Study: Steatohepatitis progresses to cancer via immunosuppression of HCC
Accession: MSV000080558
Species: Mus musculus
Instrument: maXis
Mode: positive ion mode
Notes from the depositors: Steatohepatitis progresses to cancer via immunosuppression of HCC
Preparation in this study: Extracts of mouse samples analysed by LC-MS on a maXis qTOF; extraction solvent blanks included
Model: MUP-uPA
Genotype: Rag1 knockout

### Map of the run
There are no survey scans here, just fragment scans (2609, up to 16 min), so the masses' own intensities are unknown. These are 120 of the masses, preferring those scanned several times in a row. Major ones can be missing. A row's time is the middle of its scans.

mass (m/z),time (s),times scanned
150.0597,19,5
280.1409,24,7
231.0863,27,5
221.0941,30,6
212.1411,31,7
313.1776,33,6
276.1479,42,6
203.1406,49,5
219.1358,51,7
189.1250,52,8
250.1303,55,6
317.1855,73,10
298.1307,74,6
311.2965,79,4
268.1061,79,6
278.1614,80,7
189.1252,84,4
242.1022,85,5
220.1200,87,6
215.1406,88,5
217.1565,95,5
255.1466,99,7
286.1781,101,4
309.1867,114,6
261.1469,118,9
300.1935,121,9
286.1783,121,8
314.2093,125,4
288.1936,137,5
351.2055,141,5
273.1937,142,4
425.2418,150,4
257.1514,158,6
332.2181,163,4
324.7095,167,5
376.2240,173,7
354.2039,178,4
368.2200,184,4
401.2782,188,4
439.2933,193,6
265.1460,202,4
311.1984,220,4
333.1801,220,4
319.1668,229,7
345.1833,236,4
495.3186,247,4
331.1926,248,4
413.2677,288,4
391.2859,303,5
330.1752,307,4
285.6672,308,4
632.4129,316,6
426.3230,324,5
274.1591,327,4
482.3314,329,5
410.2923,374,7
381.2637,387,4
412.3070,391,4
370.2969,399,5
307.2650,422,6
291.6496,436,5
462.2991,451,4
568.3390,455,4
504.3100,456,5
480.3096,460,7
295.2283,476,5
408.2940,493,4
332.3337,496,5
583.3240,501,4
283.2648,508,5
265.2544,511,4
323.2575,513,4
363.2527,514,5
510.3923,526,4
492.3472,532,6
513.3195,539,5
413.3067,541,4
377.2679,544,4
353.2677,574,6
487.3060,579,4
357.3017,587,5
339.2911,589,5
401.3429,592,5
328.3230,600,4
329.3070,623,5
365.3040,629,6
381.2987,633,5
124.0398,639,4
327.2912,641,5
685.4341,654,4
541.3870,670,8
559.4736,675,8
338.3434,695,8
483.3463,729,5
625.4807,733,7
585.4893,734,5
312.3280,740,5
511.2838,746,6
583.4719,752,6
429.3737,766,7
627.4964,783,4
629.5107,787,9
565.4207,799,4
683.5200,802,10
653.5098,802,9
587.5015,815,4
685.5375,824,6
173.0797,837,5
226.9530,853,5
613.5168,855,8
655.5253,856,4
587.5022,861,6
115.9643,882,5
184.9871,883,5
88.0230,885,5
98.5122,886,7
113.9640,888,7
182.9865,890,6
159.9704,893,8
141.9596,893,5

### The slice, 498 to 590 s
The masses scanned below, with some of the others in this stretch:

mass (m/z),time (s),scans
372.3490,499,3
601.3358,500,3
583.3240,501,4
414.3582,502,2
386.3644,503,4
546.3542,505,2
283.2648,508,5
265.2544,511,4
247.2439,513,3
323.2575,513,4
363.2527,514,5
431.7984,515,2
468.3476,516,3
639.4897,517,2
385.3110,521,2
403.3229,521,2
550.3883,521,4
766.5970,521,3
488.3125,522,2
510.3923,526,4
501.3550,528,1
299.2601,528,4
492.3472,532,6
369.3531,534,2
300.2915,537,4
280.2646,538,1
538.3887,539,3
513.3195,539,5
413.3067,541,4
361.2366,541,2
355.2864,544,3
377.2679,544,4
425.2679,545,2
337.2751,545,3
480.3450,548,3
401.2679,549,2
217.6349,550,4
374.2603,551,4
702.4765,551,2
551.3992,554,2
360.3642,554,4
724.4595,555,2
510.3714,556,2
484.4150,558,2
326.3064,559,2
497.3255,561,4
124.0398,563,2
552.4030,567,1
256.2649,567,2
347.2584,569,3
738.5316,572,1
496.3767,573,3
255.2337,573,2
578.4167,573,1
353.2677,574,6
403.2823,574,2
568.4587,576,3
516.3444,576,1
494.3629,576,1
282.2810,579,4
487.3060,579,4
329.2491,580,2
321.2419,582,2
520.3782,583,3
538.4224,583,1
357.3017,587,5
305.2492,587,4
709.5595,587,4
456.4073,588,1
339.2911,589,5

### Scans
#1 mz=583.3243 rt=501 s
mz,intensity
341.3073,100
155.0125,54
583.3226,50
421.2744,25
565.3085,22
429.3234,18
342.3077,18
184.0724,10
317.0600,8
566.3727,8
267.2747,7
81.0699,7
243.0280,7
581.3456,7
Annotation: Likely the lipid LPI 18:0 (C27H53O12P, [M+H-H2O]+).
Fragment ions:
  583.3226: precursor
  429.3234: C24H45O6+
  421.2744: C21H42O6P+
  341.3073: C21H41O3+
  81.0699: C6H9+

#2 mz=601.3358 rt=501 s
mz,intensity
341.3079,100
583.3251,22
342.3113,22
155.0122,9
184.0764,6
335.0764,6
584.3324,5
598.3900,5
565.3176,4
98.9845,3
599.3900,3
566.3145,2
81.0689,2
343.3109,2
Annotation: Comes out with scan 1, and together they fit one molecule, C27H53O12P, as [M+H-H2O]+ there and [M+H]+ here. Likely the lipid LPI 18:0 (C27H53O12P, [M+H]+).
Fragment ions:
  583.3251: C27H52O11P+ loss of H2O
  565.3176: C27H50O10P+ loss of 2 H2O
  341.3079: C21H41O3+
  335.0764: C9H20O11P+

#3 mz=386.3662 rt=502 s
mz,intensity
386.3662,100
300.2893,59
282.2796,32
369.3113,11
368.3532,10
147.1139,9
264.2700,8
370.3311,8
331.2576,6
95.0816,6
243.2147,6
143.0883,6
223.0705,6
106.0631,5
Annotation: Likely formula C23H47NO3 ([M+H]+, ion C23H48NO3+). A better scan would help confirm this.
Fragment ions:
  386.3662: precursor
  370.3311: C22H44NO3+ loss of CH4
  368.3532: C23H46NO2+ loss of H2O
  300.2893: C18H38NO2+ loss of C5H10O
  282.2796: C18H36NO+

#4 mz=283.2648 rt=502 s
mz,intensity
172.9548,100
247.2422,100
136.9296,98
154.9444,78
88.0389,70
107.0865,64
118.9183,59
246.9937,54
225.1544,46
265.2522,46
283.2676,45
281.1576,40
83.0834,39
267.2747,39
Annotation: Tentative composition C18H35O2+. Much of the strong signal is not assigned to this ion.

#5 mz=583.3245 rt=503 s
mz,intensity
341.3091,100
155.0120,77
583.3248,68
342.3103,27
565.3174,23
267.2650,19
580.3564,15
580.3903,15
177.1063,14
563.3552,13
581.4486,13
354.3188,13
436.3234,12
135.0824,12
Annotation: Likely the lipid LPI 18:0 (C27H53O12P, [M+H-H2O]+). A better scan would help confirm this.
Fragment ions:
  583.3248: precursor
  565.3174: C27H50O10P+ loss of H2O
  341.3091: C21H41O3+
  135.0824: C9H11O+

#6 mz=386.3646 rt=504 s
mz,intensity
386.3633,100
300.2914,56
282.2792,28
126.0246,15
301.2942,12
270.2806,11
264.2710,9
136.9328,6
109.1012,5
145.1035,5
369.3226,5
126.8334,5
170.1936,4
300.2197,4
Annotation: Tentative composition C23H48NO3+.
Fragment ions:
  386.3633: precursor
  300.2914: C18H38NO2+ loss of C5H10O
  282.2792: C18H36NO+
  270.2806: C17H36NO+
  145.1035: C11H13+
  109.1012: C8H13+

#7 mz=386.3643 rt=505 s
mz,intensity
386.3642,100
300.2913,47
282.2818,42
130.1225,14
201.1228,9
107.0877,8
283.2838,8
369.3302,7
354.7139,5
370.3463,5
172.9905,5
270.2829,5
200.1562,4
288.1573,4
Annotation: A weak lead: Cer 23:0;O2, C23H47NO3, [M+H]+. A better scan would help confirm this.
Fragment ions:
  386.3642: precursor
  300.2913: C18H38NO2+ loss of C5H10O
  282.2818: C18H36NO+
  270.2829: C17H36NO+
  130.1225: C7H16NO+
  107.0877: C8H11+

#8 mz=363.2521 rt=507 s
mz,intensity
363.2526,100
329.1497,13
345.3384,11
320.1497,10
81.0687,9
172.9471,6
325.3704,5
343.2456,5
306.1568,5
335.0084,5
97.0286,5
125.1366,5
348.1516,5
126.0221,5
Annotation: Tentative composition C22H35O4+. A better scan would help confirm this.

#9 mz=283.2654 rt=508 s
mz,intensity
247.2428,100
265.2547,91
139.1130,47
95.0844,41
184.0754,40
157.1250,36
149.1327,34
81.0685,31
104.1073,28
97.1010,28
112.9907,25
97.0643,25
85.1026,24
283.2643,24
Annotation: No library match. No confident formula. Losses from the precursor: H2O to 265.2547, 2 H2O to 247.2428. Small ions: 157.1250 C9H17O2+, 97.1010 C7H13+, 85.1026 C6H13+.

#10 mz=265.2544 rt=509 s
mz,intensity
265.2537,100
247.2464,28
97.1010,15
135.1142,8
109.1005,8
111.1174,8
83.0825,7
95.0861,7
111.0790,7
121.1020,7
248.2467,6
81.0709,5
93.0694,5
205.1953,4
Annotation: Likely formula C18H34O2 ([M+H-H2O]+, ion C18H33O+). Likely class: Fatty Acyls.
Fragment ions:
  265.2537: precursor
  247.2464: C18H31+ loss of H2O
  205.1953: C15H25+ loss of C3H8O
  121.1020: C9H13+
  111.1174: C8H15+
  109.1005: C8H13+
  97.1010: C7H13+
  95.0861: C7H11+
  93.0694: C7H9+
  81.0709: C6H9+

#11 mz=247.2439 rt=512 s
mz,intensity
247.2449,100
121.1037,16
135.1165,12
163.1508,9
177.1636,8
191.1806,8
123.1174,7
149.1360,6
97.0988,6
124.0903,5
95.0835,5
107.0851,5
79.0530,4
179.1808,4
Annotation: Elutes with scan 10, and the two masses fit one molecule, C18H34O2, as [M+H-H2O]+ there and [M+H-2H2O]+ here. That would make the ion C18H31+.
Fragment ions:
  247.2449: precursor
  191.1806: C14H23+ loss of C4H8
  179.1808: C13H23+ loss of C5H8
  177.1636: C13H21+ loss of C5H10
  163.1508: C12H19+ loss of C6H12
  135.1165: C10H15+
  123.1174: C9H15+
  121.1037: C9H13+
  107.0851: C8H11+
  79.0530: C6H7+

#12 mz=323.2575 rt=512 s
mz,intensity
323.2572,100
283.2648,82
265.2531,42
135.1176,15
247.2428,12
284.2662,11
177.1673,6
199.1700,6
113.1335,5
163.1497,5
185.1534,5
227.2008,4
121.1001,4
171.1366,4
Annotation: Tentative composition C18H36NaO3+.
Fragment ions:
  323.2572: precursor
  283.2648: C18H35O2+ loss of HNaO
  227.2008: C14H27O2+ loss of C4H9NaO
  199.1700: C12H23O2+
  185.1534: C11H21O2+
  163.1497: C12H19+
  135.1176: C10H15+
  113.1335: C8H17+

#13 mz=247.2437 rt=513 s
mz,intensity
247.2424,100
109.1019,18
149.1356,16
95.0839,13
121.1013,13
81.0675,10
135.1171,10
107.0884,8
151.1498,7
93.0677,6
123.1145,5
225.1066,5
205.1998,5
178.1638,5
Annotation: Appears at about the same time as scan 10, and the two masses fit one molecule, C18H34O2, as [M+H-H2O]+ there and [M+H-2H2O]+ here. So this ion is probably C18H31+.

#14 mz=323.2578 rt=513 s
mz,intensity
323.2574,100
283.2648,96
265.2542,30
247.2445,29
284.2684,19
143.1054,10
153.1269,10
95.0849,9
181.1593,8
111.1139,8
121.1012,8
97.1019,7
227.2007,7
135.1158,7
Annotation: Tentative composition C18H36NaO3+.
Fragment ions:
  323.2574: precursor
  283.2648: C18H35O2+ loss of HNaO
  247.2445: C18H31+
  227.2007: C14H27O2+ loss of C4H9NaO
  97.1019: C7H13+

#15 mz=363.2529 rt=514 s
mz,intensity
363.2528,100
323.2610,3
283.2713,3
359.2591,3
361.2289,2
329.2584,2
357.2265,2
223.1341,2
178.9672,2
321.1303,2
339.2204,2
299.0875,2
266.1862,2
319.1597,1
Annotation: Tentative composition C22H35O4+. A better scan would help confirm this.

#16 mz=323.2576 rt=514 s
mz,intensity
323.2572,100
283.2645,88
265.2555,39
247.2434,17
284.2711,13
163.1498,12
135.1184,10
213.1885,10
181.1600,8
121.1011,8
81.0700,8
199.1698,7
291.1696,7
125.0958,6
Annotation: Tentative composition C18H36NaO3+.
Fragment ions:
  323.2572: precursor
  283.2645: C18H35O2+ loss of HNaO
  265.2555: C18H33O+
  213.1885: C13H25O2+
  199.1698: C12H23O2+
  181.1600: C12H21O+
  163.1498: C12H19+
  135.1184: C10H15+
  81.0700: C6H9+

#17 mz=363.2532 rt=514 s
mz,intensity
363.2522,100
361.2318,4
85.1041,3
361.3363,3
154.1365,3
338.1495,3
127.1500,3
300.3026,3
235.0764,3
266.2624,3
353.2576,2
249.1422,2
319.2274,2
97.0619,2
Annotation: Tentative composition C22H35O4+. A better scan would help confirm this.

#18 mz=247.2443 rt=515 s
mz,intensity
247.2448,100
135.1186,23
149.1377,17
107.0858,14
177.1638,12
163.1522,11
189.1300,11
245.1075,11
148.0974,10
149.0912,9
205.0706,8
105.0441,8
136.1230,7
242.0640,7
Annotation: Appears at about the same time as scan 10, and the two masses fit one molecule, C18H34O2, as [M+H-H2O]+ there and [M+H-2H2O]+ here. The ion is then C18H31+.

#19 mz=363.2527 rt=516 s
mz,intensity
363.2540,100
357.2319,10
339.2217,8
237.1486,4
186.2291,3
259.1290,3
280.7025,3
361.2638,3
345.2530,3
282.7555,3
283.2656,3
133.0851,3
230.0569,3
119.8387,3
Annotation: Tentative composition C22H35O4+. A better scan would help confirm this.

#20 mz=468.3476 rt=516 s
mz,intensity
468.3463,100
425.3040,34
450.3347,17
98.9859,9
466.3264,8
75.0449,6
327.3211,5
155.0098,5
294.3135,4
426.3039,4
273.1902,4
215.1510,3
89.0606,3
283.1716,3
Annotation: Likely the lipid LPE O-18:0 (C23H50NO6P, [M+H]+). A better scan would help confirm this.
Fragment ions:
  468.3463: precursor
  450.3347: C23H49NO5P+ loss of H2O
  426.3039: C20H45NO6P+ loss of C3H6
  425.3040: C21H46O6P+ loss of C2H5N
  283.1716: C12H28O5P+
  155.0098: C3H8O5P+
  98.9859: H4O4P+
  75.0449: C3H7O2+

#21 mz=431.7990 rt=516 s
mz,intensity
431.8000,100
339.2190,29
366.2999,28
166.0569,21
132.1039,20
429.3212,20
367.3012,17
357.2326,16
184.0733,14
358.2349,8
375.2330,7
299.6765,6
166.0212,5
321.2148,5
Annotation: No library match. No confident formula.

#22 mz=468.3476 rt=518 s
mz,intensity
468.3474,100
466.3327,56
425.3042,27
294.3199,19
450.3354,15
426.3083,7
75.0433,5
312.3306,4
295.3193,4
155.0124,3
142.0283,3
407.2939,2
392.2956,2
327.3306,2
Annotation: The ion is C23H51NO6P+.

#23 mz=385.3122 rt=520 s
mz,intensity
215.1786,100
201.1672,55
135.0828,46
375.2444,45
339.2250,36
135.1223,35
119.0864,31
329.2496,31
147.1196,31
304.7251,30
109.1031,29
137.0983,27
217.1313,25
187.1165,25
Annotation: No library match. No confident formula. Losses from the precursor: C4H8 to 329.2496. Small ions: 109.1031 C8H13+.

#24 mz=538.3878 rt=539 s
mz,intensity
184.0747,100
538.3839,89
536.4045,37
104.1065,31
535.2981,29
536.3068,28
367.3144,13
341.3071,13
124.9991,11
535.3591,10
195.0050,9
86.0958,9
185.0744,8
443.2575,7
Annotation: Lipid: LPC 19:0 (C27H56NO7P, [M+H]+).
Fragment ions:
  538.3839: precursor
  341.3071: C21H41O3+
  195.0050: C5H8O6P+
  124.9991: C2H6O4P+
  104.1065: C5H14NO+
  86.0958: C5H12N+

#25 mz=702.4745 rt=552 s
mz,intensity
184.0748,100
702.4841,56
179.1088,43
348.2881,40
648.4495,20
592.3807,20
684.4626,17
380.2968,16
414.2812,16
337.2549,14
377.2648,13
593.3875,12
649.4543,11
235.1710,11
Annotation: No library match. Candidate ion formulas, none certain: C36H68N3O8S+, score 0.20. Losses from the precursor: H2O to 684.4626, 3 H2O to 648.4495.

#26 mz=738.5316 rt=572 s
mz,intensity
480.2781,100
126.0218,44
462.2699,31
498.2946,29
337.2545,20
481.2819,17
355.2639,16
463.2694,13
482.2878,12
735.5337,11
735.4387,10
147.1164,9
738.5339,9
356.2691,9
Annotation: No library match. Candidate ion formulas, none certain: C38H77NO10P+, score 0.17.

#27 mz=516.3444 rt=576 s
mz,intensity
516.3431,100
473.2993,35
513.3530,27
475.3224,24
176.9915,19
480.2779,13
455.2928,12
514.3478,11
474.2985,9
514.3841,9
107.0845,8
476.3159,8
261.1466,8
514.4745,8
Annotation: Tentative composition C25H52NNaO6P+.

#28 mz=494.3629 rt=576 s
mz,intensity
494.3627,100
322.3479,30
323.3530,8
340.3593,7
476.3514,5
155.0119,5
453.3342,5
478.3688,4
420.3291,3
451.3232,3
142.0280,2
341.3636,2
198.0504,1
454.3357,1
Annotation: C25H52NO6P, [M+H]+: LPE O-20:1 or an isomer (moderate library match). Double-bond position and branching are not determined. (ether lysophosphatidylethanolamine).
Fragment ions:
  494.3627: precursor
  476.3514: C25H51NO5P+ loss of H2O
  420.3291: C22H47NO4P+ loss of C3H6O2
  340.3593: C22H46NO+
  322.3479: C22H44N+

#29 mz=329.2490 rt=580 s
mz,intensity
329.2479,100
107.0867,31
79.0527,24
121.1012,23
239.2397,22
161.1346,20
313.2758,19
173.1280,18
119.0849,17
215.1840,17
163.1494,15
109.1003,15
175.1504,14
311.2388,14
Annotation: The ion is C22H33O2+.
Fragment ions:
  329.2479: precursor
  311.2388: C22H31O+ loss of H2O
  175.1504: C13H19+
  163.1494: C12H19+
  161.1346: C12H17+
  121.1012: C9H13+
  119.0849: C9H11+
  109.1003: C8H13+
  107.0867: C8H11+

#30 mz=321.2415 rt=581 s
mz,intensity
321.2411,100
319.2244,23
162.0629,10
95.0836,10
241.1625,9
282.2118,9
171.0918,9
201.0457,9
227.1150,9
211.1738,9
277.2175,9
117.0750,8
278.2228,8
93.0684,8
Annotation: Tentative composition C20H33O3+. A better scan would help confirm this.

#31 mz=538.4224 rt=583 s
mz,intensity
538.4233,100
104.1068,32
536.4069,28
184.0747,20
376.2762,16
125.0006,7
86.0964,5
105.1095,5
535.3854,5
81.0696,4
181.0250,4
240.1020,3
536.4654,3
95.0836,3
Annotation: Likely formula C28H60NO6P ([M+H]+, ion C28H61NO6P+). Likely class: Glycerophospholipids.
Fragment ions:
  538.4233: precursor
  181.0250: C5H10O5P+
  125.0006: C2H6O4P+
  104.1068: C5H14NO+
  86.0964: C5H12N+
  81.0696: C6H9+

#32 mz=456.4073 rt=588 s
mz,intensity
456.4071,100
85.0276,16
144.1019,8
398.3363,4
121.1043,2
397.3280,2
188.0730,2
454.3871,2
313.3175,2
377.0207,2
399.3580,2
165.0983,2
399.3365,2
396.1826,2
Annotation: Level 3: CAR 20:0 | C27H53NO4 | [M+H]+.
Fragment ions:
  456.4071: precursor
  144.1019: C7H14NO2+
  85.0276: C4H5O2+

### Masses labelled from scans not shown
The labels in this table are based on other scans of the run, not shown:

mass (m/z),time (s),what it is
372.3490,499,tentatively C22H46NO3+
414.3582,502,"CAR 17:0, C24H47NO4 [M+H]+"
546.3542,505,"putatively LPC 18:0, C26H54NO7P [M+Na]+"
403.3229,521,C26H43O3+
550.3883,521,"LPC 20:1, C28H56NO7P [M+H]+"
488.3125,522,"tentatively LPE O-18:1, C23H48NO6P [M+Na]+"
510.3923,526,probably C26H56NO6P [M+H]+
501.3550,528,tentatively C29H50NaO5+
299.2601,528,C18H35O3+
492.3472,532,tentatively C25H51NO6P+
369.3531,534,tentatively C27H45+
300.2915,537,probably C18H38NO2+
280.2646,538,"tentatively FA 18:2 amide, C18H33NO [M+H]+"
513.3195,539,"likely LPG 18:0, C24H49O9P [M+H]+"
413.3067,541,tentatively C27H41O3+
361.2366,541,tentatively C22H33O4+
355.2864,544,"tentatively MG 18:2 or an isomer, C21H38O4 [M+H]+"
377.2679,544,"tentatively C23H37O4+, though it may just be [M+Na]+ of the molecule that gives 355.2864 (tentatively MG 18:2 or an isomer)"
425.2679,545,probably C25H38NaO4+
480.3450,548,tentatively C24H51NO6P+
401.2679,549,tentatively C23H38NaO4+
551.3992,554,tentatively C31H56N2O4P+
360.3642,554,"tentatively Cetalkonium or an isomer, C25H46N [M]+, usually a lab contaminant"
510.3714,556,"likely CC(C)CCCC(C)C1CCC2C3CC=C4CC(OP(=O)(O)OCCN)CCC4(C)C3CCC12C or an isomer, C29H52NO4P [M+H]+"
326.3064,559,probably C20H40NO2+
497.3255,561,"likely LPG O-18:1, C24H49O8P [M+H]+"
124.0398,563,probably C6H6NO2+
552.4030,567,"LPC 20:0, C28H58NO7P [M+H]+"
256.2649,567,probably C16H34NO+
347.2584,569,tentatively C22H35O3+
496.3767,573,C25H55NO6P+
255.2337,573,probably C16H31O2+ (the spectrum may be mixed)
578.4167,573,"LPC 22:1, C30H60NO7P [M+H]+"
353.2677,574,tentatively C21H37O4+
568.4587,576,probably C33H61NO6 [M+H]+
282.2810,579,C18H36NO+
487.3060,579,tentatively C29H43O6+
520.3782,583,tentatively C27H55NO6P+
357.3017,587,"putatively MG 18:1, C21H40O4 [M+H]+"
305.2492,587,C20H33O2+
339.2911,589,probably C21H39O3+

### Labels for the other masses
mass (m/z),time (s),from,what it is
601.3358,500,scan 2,"likely LPI 18:0, C27H53O12P [M+H]+"
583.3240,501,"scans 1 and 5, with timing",probably [M+H-H2O]+ of the molecule that gives 601.3358 (likely LPI 18:0)
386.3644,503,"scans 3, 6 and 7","tentatively Cer 23:0;O2, C23H47NO3 [M+H]+"
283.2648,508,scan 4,tentatively C18H35O2+ (the spectrum may be mixed)
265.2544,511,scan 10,probably C18H34O2 [M+H-H2O]+
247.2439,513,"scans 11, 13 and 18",C18H31+
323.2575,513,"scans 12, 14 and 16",tentatively C18H36NaO3+
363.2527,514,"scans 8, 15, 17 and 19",tentatively C22H35O4+
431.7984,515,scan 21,not assigned
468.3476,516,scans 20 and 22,"likely LPE O-18:0, C23H50NO6P [M+H]+"
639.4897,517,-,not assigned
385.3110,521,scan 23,not assigned
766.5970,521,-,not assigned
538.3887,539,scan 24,"LPC 19:0, C27H56NO7P [M+H]+"
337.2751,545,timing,probably [M+H-H2O]+ of the molecule that gives 355.2864 (tentatively MG 18:2 or an isomer)
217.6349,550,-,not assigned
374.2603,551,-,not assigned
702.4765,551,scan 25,not assigned
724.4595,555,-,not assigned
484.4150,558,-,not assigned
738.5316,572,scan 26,not assigned
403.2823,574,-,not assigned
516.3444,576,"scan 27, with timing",probably [M+Na]+ of the molecule that gives 494.3629 (tentatively LPE O-20:1 or an isomer)
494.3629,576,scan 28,"tentatively LPE O-20:1 or an isomer, C25H52NO6P [M+H]+"
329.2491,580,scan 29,C22H33O2+
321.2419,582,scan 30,tentatively C20H33O3+
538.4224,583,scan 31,probably C28H60NO6P [M+H]+
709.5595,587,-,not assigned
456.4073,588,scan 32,"CAR 20:0, C27H53NO4 [M+H]+"

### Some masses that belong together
- At 500 s, 2 masses probably come from one molecule, likely LPI 18:0 (C27H53O12P): 601.3358 [M+H]+ and 583.3240 [M+H-H2O]+.
- At 544 s, 2 masses probably come from one molecule, tentatively MG 18:2 or an isomer (C21H38O4): 355.2864 [M+H]+ and 337.2751 [M+H-H2O]+.
- At 576 s, 2 masses probably come from one molecule, tentatively LPE O-20:1 or an isomer (C25H52NO6P): 494.3629 [M+H]+ and 516.3444 [M+Na]+.